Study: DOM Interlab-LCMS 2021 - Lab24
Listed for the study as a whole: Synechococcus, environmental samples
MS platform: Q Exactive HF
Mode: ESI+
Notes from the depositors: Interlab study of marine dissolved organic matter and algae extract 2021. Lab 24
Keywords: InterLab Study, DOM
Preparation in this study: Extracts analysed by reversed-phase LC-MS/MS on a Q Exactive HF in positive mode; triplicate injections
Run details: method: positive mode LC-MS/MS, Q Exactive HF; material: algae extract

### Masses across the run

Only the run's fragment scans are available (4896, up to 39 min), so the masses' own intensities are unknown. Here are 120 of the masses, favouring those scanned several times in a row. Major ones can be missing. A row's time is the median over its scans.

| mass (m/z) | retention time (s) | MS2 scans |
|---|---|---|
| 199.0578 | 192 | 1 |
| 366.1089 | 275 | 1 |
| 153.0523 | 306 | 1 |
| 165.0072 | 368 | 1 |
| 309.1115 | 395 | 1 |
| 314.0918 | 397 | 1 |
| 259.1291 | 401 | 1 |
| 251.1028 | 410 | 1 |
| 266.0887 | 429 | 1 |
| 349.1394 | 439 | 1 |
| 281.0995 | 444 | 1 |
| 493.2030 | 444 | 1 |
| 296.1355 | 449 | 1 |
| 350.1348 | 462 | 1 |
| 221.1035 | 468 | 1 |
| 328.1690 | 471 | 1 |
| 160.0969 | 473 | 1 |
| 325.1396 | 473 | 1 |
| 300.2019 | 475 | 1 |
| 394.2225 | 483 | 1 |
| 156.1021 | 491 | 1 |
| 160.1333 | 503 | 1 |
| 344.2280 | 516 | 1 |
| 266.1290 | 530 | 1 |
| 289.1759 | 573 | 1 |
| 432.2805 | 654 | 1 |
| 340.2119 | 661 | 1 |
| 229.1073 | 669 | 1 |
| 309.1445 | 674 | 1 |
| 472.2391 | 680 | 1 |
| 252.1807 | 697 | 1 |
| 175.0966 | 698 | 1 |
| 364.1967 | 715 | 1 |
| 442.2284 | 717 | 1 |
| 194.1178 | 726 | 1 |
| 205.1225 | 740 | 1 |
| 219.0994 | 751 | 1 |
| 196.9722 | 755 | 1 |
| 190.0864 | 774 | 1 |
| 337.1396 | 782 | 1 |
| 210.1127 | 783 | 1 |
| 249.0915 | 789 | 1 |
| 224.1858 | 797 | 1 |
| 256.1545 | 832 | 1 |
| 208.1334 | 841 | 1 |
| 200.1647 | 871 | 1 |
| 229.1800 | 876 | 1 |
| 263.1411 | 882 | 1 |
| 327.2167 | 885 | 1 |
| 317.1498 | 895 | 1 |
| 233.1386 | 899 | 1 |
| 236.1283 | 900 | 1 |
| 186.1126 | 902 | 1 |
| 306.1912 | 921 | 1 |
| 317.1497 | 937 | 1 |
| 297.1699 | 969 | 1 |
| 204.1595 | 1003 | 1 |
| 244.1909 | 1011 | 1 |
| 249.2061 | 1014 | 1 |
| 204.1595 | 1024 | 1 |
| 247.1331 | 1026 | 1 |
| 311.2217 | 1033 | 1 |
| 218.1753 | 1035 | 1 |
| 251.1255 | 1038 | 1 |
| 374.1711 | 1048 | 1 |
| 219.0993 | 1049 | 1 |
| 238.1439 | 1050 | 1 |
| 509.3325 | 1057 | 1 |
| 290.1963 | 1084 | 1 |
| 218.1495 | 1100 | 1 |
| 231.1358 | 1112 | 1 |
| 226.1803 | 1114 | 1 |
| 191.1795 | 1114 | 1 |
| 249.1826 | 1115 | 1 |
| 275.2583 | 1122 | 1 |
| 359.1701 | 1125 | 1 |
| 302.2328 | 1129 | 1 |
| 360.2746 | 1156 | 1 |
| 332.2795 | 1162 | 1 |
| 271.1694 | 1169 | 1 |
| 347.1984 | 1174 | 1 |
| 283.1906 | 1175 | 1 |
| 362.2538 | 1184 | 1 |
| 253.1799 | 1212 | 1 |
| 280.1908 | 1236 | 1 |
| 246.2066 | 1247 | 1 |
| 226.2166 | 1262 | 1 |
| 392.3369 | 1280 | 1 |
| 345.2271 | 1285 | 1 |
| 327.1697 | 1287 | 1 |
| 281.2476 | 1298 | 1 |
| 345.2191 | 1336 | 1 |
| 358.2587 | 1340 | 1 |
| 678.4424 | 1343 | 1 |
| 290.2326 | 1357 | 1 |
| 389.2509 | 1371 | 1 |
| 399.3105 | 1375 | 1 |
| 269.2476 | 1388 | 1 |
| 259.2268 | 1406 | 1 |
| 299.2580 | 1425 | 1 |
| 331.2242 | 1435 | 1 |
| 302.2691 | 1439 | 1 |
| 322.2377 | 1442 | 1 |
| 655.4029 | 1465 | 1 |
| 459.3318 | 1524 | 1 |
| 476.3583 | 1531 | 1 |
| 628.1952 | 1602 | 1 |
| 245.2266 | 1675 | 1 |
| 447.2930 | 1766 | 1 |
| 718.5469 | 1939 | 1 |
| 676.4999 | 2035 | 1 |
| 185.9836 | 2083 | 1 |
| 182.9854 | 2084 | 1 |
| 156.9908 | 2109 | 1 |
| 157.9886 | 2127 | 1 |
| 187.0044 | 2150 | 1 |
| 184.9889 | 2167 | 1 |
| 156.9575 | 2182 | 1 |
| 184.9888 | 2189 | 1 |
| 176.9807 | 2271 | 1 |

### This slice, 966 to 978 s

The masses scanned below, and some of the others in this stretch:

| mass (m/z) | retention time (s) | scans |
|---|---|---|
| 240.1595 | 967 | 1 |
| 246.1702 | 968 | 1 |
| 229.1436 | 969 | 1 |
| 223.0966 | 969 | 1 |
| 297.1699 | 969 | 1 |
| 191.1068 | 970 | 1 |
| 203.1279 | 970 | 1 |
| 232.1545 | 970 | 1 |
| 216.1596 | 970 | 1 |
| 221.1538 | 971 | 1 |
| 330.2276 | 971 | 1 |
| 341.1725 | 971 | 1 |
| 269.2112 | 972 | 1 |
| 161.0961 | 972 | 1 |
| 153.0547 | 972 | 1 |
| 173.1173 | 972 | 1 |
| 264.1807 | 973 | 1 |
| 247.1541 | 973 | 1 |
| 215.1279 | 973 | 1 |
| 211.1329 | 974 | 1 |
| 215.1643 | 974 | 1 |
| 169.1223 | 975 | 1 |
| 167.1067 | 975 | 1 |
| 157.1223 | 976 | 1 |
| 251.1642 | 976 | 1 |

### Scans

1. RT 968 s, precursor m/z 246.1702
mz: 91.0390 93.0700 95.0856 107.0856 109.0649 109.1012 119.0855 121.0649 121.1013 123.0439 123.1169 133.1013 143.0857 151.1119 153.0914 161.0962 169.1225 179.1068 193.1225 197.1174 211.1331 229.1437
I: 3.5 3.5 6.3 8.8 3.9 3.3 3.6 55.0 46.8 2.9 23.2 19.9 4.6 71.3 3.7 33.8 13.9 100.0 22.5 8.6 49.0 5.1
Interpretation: The ion is C12H24NO4+.
Peak assignments:
  229.1437: C12H21O4+
  211.1331: C12H19O3+
  197.1174: C11H17O3+
  193.1225: C12H17O2+
  179.1068: C11H15O2+
  169.1225: C10H17O2+
  161.0962: C11H13O+
  151.1119: C10H15O+
  143.0857: C11H11+
  133.1013: C10H13+
  123.1169: C9H15+
  121.0649: C8H9O+
  107.0856: C8H11+
  95.0856: C7H11+

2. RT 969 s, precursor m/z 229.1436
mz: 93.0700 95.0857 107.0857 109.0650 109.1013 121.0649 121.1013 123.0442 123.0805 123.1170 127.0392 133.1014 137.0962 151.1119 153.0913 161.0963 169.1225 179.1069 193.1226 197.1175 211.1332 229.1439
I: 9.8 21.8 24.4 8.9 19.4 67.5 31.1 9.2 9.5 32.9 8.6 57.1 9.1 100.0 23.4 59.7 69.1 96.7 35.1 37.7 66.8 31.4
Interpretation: Likely formula C12H20O4 ([M+H]+, ion C12H21O4+).
Peak assignments:
  229.1439: C12H21O4+ (precursor)
  211.1332: C12H19O3+
  197.1175: C11H17O3+
  193.1226: C12H17O2+
  179.1069: C11H15O2+
  169.1225: C10H17O2+
  161.0963: C11H13O+
  153.0913: C9H13O2+
  151.1119: C10H15O+
  137.0962: C9H13O+
  133.1014: C10H13+
  127.0392: C6H7O3+
  123.1170: C9H15+
  123.0805: C8H11O+
  123.0442: C7H7O2+
  121.0649: C8H9O+
  109.1013: C8H13+
  109.0650: C7H9O+
  107.0857: C8H11+
  95.0857: C7H11+
  93.0700: C7H9+

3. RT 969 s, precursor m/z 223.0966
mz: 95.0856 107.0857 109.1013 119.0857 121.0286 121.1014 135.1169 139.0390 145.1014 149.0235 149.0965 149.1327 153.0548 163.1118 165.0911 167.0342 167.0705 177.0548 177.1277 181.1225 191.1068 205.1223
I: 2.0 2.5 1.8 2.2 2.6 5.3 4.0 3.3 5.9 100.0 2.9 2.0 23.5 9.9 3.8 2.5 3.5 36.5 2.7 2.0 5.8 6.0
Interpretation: [M+H]+ of C12H14O4; a weak lead is Diethyl phthalate, CCOC(=O)c1ccccc1C(=O)OCC or something close to it.
Chance of each structure for C12H14O4 [M+H]+:
  Diethyl phthalate, CCOC(=O)c1ccccc1C(=O)OCC, p=0.11
  not listed, p=0.89
Peak assignments:
  177.0548: C10H9O3+
  153.0548: C8H9O3+
  149.0235: C8H5O3+
  145.1014: C11H13+

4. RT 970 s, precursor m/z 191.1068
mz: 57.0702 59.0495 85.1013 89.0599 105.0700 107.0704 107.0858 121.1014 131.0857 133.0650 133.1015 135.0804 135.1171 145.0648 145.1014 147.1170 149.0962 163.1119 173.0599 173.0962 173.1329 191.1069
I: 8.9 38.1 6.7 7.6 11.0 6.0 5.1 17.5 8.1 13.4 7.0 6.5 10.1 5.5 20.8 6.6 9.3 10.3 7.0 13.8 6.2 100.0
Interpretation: The ion is C12H15O2+.
Peak assignments:
  191.1069: C12H15O2+ (precursor)
  173.0962: C12H13O+
  163.1119: C11H15O+
  149.0962: C10H13O+
  147.1170: C11H15+
  145.1014: C11H13+
  145.0648: C10H9O+
  135.1171: C10H15+
  135.0804: C9H11O+
  133.1015: C10H13+
  133.0650: C9H9O+
  131.0857: C10H11+
  107.0858: C8H11+
  105.0700: C8H9+
  59.0495: C3H7O+
  57.0702: C4H9+

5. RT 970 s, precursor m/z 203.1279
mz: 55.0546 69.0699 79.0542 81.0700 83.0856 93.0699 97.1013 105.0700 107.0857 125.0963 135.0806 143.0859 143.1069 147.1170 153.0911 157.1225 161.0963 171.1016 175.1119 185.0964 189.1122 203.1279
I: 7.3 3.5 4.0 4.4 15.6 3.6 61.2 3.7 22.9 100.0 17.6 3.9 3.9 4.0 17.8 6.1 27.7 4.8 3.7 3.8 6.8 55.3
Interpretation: [M+H]+ of C10H18O4; a weak lead is COC(=O)CCCCCCCC(=O)O or something close to it.
Chance of each structure for C10H18O4 [M+H]+:
  COC(=O)CCCCCCCC(=O)O, p=0.39
  Sebacic acid, O=C(O)CCCCCCCCC(=O)O, p=0.09
  not listed, p=0.52
Peak assignments:
  203.1279: C10H19O4+ (precursor)
  189.1122: C9H17O4+
  171.1016: C9H15O3+
  157.1225: C9H17O2+
  153.0911: C9H13O2+
  135.0806: C9H11O+
  125.0963: C8H13O+
  107.0857: C8H11+
  97.1013: C7H13+
  83.0856: C6H11+
  81.0700: C6H9+
  55.0546: C4H7+

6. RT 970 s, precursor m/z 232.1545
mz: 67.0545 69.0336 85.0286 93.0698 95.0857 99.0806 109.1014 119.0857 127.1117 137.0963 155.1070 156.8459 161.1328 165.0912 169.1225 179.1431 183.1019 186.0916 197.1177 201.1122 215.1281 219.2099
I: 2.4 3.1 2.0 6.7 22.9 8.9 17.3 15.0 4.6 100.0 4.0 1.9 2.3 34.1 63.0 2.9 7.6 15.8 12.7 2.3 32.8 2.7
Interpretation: The ion is C11H22NO4+.
Peak assignments:
  215.1281: C11H19O4+
  197.1177: C11H17O3+
  183.1019: C10H15O3+
  169.1225: C10H17O2+
  165.0912: C10H13O2+
  137.0963: C9H13O+
  127.1117: C8H15O+
  119.0857: C9H11+
  109.1014: C8H13+
  99.0806: C6H11O+
  95.0857: C7H11+
  93.0698: C7H9+

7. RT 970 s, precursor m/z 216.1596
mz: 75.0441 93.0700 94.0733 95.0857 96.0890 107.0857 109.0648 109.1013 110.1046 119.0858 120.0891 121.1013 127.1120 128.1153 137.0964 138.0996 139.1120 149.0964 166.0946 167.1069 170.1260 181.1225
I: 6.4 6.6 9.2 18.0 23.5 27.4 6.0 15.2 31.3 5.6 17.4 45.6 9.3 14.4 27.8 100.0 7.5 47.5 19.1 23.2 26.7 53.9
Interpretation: Ion formula probably C11H22NO3+.
Peak assignments:
  181.1225: C11H17O2+
  167.1069: C10H15O2+
  149.0964: C10H13O+
  139.1120: C9H15O+
  137.0964: C9H13O+
  127.1120: C8H15O+
  119.0858: C9H11+
  109.1013: C8H13+
  109.0648: C7H9O+
  107.0857: C8H11+
  95.0857: C7H11+
  93.0700: C7H9+
  75.0441: C3H7O2+

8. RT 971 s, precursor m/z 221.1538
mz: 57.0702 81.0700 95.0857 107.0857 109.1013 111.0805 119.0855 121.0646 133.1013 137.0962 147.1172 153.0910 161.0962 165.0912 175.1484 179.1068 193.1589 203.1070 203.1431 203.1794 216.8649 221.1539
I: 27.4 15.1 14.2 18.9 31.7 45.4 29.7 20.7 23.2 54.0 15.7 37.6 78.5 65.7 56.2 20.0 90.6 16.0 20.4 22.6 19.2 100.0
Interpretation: The ion is C14H21O2+.
Peak assignments:
  221.1539: C14H21O2+ (precursor)
  203.1431: C14H19O+
  193.1589: C13H21O+
  179.1068: C11H15O2+
  175.1484: C13H19+
  165.0912: C10H13O2+
  161.0962: C11H13O+
  153.0910: C9H13O2+
  147.1172: C11H15+
  137.0962: C9H13O+
  133.1013: C10H13+
  121.0646: C8H9O+
  119.0855: C9H11+
  111.0805: C7H11O+
  109.1013: C8H13+
  107.0857: C8H11+
  95.0857: C7H11+
  81.0700: C6H9+
  57.0702: C4H9+

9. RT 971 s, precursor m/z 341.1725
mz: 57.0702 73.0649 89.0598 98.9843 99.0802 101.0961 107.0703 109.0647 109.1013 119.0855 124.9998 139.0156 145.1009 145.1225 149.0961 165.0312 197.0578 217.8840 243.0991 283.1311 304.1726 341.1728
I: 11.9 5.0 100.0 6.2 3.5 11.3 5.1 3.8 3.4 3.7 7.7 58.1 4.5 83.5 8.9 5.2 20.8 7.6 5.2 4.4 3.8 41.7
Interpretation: Ion formula probably C14H30O7P+.
Peak assignments:
  341.1728: C14H30O7P+ (precursor)
  283.1311: C11H24O6P+
  243.0991: C8H20O6P+
  197.0578: C6H14O5P+
  165.0312: C5H10O4P+
  149.0961: C10H13O+
  145.1225: C8H17O2+
  145.1009: C11H13+
  139.0156: C3H8O4P+
  124.9998: C2H6O4P+
  107.0703: C4H11O3+
  101.0961: C6H13O+
  98.9843: H4O4P+
  89.0598: C4H9O2+
  73.0649: C4H9O+
  57.0702: C4H9+

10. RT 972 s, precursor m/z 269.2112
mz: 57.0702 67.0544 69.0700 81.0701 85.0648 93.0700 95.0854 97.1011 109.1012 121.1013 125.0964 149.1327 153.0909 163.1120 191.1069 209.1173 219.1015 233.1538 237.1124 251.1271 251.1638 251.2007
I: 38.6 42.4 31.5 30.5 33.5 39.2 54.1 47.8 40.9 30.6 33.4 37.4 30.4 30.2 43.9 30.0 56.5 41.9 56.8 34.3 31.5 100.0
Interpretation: The ion is C16H29O3+.
Peak assignments:
  251.2007: C16H27O2+
  153.0909: C9H13O2+
  149.1327: C11H17+
  125.0964: C8H13O+
  109.1012: C8H13+
  97.1011: C7H13+
  95.0854: C7H11+
  93.0700: C7H9+
  85.0648: C5H9O+
  81.0701: C6H9+
  69.0700: C5H9+
  67.0544: C5H7+
  57.0702: C4H9+

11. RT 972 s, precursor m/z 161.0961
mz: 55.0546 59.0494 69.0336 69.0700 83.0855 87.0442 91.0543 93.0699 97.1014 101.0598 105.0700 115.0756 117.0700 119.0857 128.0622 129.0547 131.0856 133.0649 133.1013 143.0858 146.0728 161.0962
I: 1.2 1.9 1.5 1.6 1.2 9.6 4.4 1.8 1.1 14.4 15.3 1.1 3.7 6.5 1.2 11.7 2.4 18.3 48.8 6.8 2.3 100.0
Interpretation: The ion is C11H13O+.
Peak assignments:
  161.0962: C11H13O+ (precursor)
  143.0858: C11H11+
  133.1013: C10H13+
  133.0649: C9H9O+
  131.0856: C10H11+
  119.0857: C9H11+
  117.0700: C9H9+
  105.0700: C8H9+
  91.0543: C7H7+

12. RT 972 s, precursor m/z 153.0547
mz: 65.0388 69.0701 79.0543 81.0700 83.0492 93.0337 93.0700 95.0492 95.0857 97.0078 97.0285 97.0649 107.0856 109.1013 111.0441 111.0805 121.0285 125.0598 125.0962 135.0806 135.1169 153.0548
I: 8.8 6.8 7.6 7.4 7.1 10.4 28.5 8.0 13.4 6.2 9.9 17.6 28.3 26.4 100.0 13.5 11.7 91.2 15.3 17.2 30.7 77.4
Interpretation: Likely formula C8H8O3 ([M+H]+, ion C8H9O3+).
Peak assignments:
  153.0548: C8H9O3+ (precursor)
  125.0598: C7H9O2+
  121.0285: C7H5O2+
  111.0441: C6H7O2+
  97.0649: C6H9O+
  97.0285: C5H5O2+
  95.0492: C6H7O+
  93.0337: C6H5O+
  83.0492: C5H7O+
  81.0700: C6H9+
  79.0543: C6H7+
  69.0701: C5H9+
  65.0388: C5H5+

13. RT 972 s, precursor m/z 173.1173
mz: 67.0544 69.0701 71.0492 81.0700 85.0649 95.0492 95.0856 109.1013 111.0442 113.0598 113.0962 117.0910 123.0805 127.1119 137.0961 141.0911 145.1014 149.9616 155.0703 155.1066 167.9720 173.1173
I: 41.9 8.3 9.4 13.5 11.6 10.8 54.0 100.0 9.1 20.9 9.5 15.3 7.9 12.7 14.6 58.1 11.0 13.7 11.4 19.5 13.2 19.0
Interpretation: The ion is C9H17O3+.
Peak assignments:
  173.1173: C9H17O3+ (precursor)
  155.1066: C9H15O2+
  141.0911: C8H13O2+
  137.0961: C9H13O+
  127.1119: C8H15O+
  123.0805: C8H11O+
  117.0910: C6H13O2+
  113.0962: C7H13O+
  113.0598: C6H9O2+
  111.0442: C6H7O2+
  109.1013: C8H13+
  95.0856: C7H11+
  95.0492: C6H7O+
  85.0649: C5H9O+
  81.0700: C6H9+
  71.0492: C4H7O+
  69.0701: C5H9+
  67.0544: C5H7+

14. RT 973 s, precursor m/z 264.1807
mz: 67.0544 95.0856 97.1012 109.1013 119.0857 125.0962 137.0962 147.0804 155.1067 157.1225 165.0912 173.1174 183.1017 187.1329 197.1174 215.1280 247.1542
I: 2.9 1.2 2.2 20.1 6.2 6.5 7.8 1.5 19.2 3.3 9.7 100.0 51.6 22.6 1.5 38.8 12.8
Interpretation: Likely formula C12H22O5 ([M+NH4]+, ion C12H26NO5+).
Chance of each structure for C12H22O5 [M+NH4]+:
  dimethyl 2-hydroxydecanedioate, COC(=O)CCCCCCCC(O)C(=O)OC, p=0.45
  dimethyl 2-methoxynonanedioate, COC(=O)CCCCCCC(OC)C(=O)OC, p=0.04
  not listed, p=0.51
Peak assignments:
  247.1542: C12H23O5+
  215.1280: C11H19O4+
  187.1329: C10H19O3+
  183.1017: C10H15O3+
  173.1174: C9H17O3+
  165.0912: C10H13O2+
  155.1067: C9H15O2+
  137.0962: C9H13O+
  125.0962: C8H13O+
  119.0857: C9H11+
  109.1013: C8H13+

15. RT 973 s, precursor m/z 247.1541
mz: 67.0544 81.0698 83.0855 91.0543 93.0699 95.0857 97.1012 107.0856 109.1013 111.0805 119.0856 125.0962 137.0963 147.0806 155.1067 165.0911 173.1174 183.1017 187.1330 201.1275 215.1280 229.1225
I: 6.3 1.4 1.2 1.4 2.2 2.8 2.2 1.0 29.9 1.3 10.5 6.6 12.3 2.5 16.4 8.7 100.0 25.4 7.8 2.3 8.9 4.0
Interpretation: Appears at about the same time as scan 14, and together they fit one molecule, C12H22O5, as [M+NH4]+ there and [M+H]+ here. [M+H]+ of C12H22O5; a weak lead is dimethyl 2-hydroxydecanedioate, COC(=O)CCCCCCCC(O)C(=O)OC or something close to it.
Chance of each structure for C12H22O5 [M+H]+:
  dimethyl 2-hydroxydecanedioate, COC(=O)CCCCCCCC(O)C(=O)OC, p=0.35
  not listed, p=0.65
Peak assignments:
  215.1280: C11H19O4+
  187.1330: C10H19O3+
  183.1017: C10H15O3+
  173.1174: C9H17O3+
  165.0911: C10H13O2+
  155.1067: C9H15O2+
  137.0963: C9H13O+
  125.0962: C8H13O+
  119.0856: C9H11+
  109.1013: C8H13+
  67.0544: C5H7+

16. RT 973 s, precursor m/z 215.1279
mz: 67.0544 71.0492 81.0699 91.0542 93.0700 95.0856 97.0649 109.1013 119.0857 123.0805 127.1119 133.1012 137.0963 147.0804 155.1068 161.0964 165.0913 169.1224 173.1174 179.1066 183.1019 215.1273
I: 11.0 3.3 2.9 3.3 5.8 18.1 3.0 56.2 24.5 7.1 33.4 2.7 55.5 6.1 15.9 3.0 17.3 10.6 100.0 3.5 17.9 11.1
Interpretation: The ion is C11H19O4+.
Peak assignments:
  215.1273: C11H19O4+ (precursor)
  183.1019: C10H15O3+
  173.1174: C9H17O3+
  169.1224: C10H17O2+
  165.0913: C10H13O2+
  155.1068: C9H15O2+
  147.0804: C10H11O+
  137.0963: C9H13O+
  127.1119: C8H15O+
  123.0805: C8H11O+
  119.0857: C9H11+
  109.1013: C8H13+
  95.0856: C7H11+
  93.0700: C7H9+
  67.0544: C5H7+

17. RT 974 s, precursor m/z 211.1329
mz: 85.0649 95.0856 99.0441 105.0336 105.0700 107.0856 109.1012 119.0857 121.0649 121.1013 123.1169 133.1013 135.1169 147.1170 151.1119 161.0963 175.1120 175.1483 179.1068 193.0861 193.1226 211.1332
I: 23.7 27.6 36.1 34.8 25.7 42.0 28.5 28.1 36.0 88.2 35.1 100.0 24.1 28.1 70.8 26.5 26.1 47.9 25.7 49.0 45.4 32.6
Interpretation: The ion is C12H19O3+.
Peak assignments:
  211.1332: C12H19O3+ (precursor)
  193.1226: C12H17O2+
  179.1068: C11H15O2+
  175.1120: C12H15O+
  161.0963: C11H13O+
  151.1119: C10H15O+
  147.1170: C11H15+
  135.1169: C10H15+
  133.1013: C10H13+
  123.1169: C9H15+
  121.0649: C8H9O+
  119.0857: C9H11+
  109.1012: C8H13+
  107.0856: C8H11+
  105.0700: C8H9+
  105.0336: C7H5O+
  99.0441: C5H7O2+
  95.0856: C7H11+
  85.0649: C5H9O+

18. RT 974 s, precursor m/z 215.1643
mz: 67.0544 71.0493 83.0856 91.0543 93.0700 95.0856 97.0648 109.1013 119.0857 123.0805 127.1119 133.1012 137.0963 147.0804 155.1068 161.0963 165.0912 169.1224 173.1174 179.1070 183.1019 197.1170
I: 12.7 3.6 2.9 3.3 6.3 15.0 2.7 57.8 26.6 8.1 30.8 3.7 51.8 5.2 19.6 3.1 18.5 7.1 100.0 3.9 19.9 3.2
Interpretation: Likely formula C12H22O3 ([M+H]+, ion C12H23O3+).
Peak assignments:
  173.1174: C9H17O3+
  169.1224: C10H17O2+
  155.1068: C9H15O2+
  137.0963: C9H13O+
  127.1119: C8H15O+
  119.0857: C9H11+
  109.1013: C8H13+
  95.0856: C7H11+
  93.0700: C7H9+
  67.0544: C5H7+

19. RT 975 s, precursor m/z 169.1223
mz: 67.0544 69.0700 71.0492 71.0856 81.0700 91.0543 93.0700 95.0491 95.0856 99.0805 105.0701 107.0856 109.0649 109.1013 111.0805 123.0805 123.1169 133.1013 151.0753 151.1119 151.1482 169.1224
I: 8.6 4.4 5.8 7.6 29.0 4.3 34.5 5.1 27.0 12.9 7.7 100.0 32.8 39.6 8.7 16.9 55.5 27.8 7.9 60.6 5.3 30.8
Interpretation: The ion is C10H17O2+.
Peak assignments:
  169.1224: C10H17O2+ (precursor)
  151.1119: C10H15O+
  133.1013: C10H13+
  123.1169: C9H15+
  123.0805: C8H11O+
  111.0805: C7H11O+
  109.1013: C8H13+
  109.0649: C7H9O+
  107.0856: C8H11+
  105.0701: C8H9+
  99.0805: C6H11O+
  95.0856: C7H11+
  95.0491: C6H7O+
  93.0700: C7H9+
  91.0543: C7H7+
  81.0700: C6H9+
  71.0856: C5H11+
  71.0492: C4H7O+
  69.0700: C5H9+
  67.0544: C5H7+

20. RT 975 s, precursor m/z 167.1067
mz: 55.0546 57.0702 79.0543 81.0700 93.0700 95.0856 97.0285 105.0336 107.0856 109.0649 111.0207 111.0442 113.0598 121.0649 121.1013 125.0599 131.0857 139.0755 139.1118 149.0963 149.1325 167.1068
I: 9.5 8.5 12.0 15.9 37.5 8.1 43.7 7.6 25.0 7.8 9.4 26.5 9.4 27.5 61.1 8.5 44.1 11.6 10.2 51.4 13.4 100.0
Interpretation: The ion is C10H15O2+.
Peak assignments:
  167.1068: C10H15O2+ (precursor)
  149.0963: C10H13O+
  139.1118: C9H15O+
  139.0755: C8H11O2+
  131.0857: C10H11+
  125.0599: C7H9O2+
  121.0649: C8H9O+
  113.0598: C6H9O2+
  111.0442: C6H7O2+
  109.0649: C7H9O+
  107.0856: C8H11+
  105.0336: C7H5O+
  97.0285: C5H5O2+
  95.0856: C7H11+
  93.0700: C7H9+
  81.0700: C6H9+
  79.0543: C6H7+
  57.0702: C4H9+
  55.0546: C4H7+

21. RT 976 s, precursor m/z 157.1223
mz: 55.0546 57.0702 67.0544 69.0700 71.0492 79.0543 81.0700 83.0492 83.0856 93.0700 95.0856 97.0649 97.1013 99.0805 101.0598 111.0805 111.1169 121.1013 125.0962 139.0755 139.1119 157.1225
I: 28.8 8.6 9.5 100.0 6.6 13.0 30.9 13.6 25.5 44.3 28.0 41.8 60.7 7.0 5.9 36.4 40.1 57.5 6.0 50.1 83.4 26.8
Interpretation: Likely formula C9H16O2 ([M+H]+, ion C9H17O2+). Likely class: Lactones.
Chance of each structure for C9H16O2 [M+H]+:
  Hept-trans-2-en-1-yl acetate, CCCCC=CCOC(C)=O, p=0.03
  hex-2-en-1-yl propanoate, CCCC=CCOC(=O)CC, p=0.03
  Delta-nonalactone, CCCCC1CCCC(=O)O1, p=0.03
  Allyl hexanoate, C=CCOC(=O)CCCCC, p=0.03
  not listed, p=0.88
Peak assignments:
  157.1225: C9H17O2+ (precursor)
  139.1119: C9H15O+
  125.0962: C8H13O+
  111.1169: C8H15+
  111.0805: C7H11O+
  101.0598: C5H9O2+
  99.0805: C6H11O+
  97.1013: C7H13+
  97.0649: C6H9O+
  95.0856: C7H11+
  93.0700: C7H9+
  83.0856: C6H11+
  83.0492: C5H7O+
  81.0700: C6H9+
  79.0543: C6H7+
  71.0492: C4H7O+
  69.0700: C5H9+
  67.0544: C5H7+
  57.0702: C4H9+
  55.0546: C4H7+

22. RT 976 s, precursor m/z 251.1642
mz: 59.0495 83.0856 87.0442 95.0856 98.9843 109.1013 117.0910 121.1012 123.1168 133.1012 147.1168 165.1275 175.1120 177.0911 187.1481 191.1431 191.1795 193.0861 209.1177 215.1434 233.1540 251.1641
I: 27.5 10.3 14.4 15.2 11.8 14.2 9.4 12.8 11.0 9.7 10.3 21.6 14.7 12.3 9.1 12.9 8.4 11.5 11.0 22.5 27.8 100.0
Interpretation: The ion is C15H23O3+.
Peak assignments:
  251.1641: C15H23O3+ (precursor)
  233.1540: C15H21O2+
  215.1434: C15H19O+
  209.1177: C12H17O3+
  193.0861: C11H13O3+
  191.1431: C13H19O+
  187.1481: C14H19+
  177.0911: C11H13O2+
  175.1120: C12H15O+
  165.1275: C11H17O+
  147.1168: C11H15+
  133.1012: C10H13+
  123.1168: C9H15+
  117.0910: C6H13O2+
  109.1013: C8H13+
  95.0856: C7H11+
  87.0442: C4H7O2+
  83.0856: C6H11+
  59.0495: C3H7O+

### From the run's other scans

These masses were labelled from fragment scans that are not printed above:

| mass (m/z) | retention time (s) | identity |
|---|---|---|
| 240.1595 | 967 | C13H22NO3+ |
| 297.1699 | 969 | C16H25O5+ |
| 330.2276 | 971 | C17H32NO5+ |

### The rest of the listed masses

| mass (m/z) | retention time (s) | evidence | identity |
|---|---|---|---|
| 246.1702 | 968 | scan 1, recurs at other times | C12H24NO4+ (perhaps background, or a peak's tail) |
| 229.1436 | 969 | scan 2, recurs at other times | probably C12H20O4 [M+H]+ (perhaps background, or a peak's tail) |
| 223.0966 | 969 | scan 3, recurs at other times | tentatively Diethyl phthalate or an isomer, C12H14O4 [M+H]+, usually a lab contaminant (perhaps background, or a peak's tail) |
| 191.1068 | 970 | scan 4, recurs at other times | C12H15O2+ (perhaps background, or a peak's tail) |
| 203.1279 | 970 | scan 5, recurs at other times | tentatively COC(=O)CCCCCCCC(=O)O or an isomer, C10H18O4 [M+H]+ (perhaps background, or a peak's tail) |
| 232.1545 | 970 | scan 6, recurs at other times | C11H22NO4+ (perhaps background, or a peak's tail) |
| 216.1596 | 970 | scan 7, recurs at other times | tentatively C11H22NO3+ (perhaps background, or a peak's tail) |
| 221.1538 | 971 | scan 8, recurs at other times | C14H21O2+ (perhaps background, or a peak's tail) |
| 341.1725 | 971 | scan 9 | tentatively C14H30O7P+ |
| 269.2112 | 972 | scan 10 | C16H29O3+ |
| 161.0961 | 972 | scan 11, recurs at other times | C11H13O+ (perhaps background, or a peak's tail) |
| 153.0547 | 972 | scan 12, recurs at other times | probably C8H8O3 [M+H]+ (perhaps background, or a peak's tail) |
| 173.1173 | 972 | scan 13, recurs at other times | C9H17O3+ (perhaps background, or a peak's tail) |
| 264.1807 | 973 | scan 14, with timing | probably [M+NH4]+ of the molecule that gives 247.1541 (tentatively dimethyl 2-hydroxydecanedioate or an isomer) |
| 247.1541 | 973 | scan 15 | tentatively dimethyl 2-hydroxydecanedioate or an isomer, C12H22O5 [M+H]+ |
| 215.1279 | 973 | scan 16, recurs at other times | C11H19O4+ (perhaps background, or a peak's tail) |
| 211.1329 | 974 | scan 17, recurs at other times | C12H19O3+ (perhaps background, or a peak's tail) |
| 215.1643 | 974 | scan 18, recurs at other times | probably C12H22O3 [M+H]+ (perhaps background, or a peak's tail) |
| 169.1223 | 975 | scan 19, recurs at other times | C10H17O2+ (perhaps background, or a peak's tail) |
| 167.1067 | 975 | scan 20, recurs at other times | C10H15O2+ (perhaps background, or a peak's tail) |
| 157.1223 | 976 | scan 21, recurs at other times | probably C9H16O2 [M+H]+ (perhaps background, or a peak's tail) |
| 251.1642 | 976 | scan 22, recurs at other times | C15H23O3+ (perhaps background, or a peak's tail) |

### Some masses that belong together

- At 973 s, 2 masses probably come from one molecule, tentatively dimethyl 2-hydroxydecanedioate or an isomer (C12H22O5): 247.1541 [M+H]+ and 264.1807 [M+NH4]+.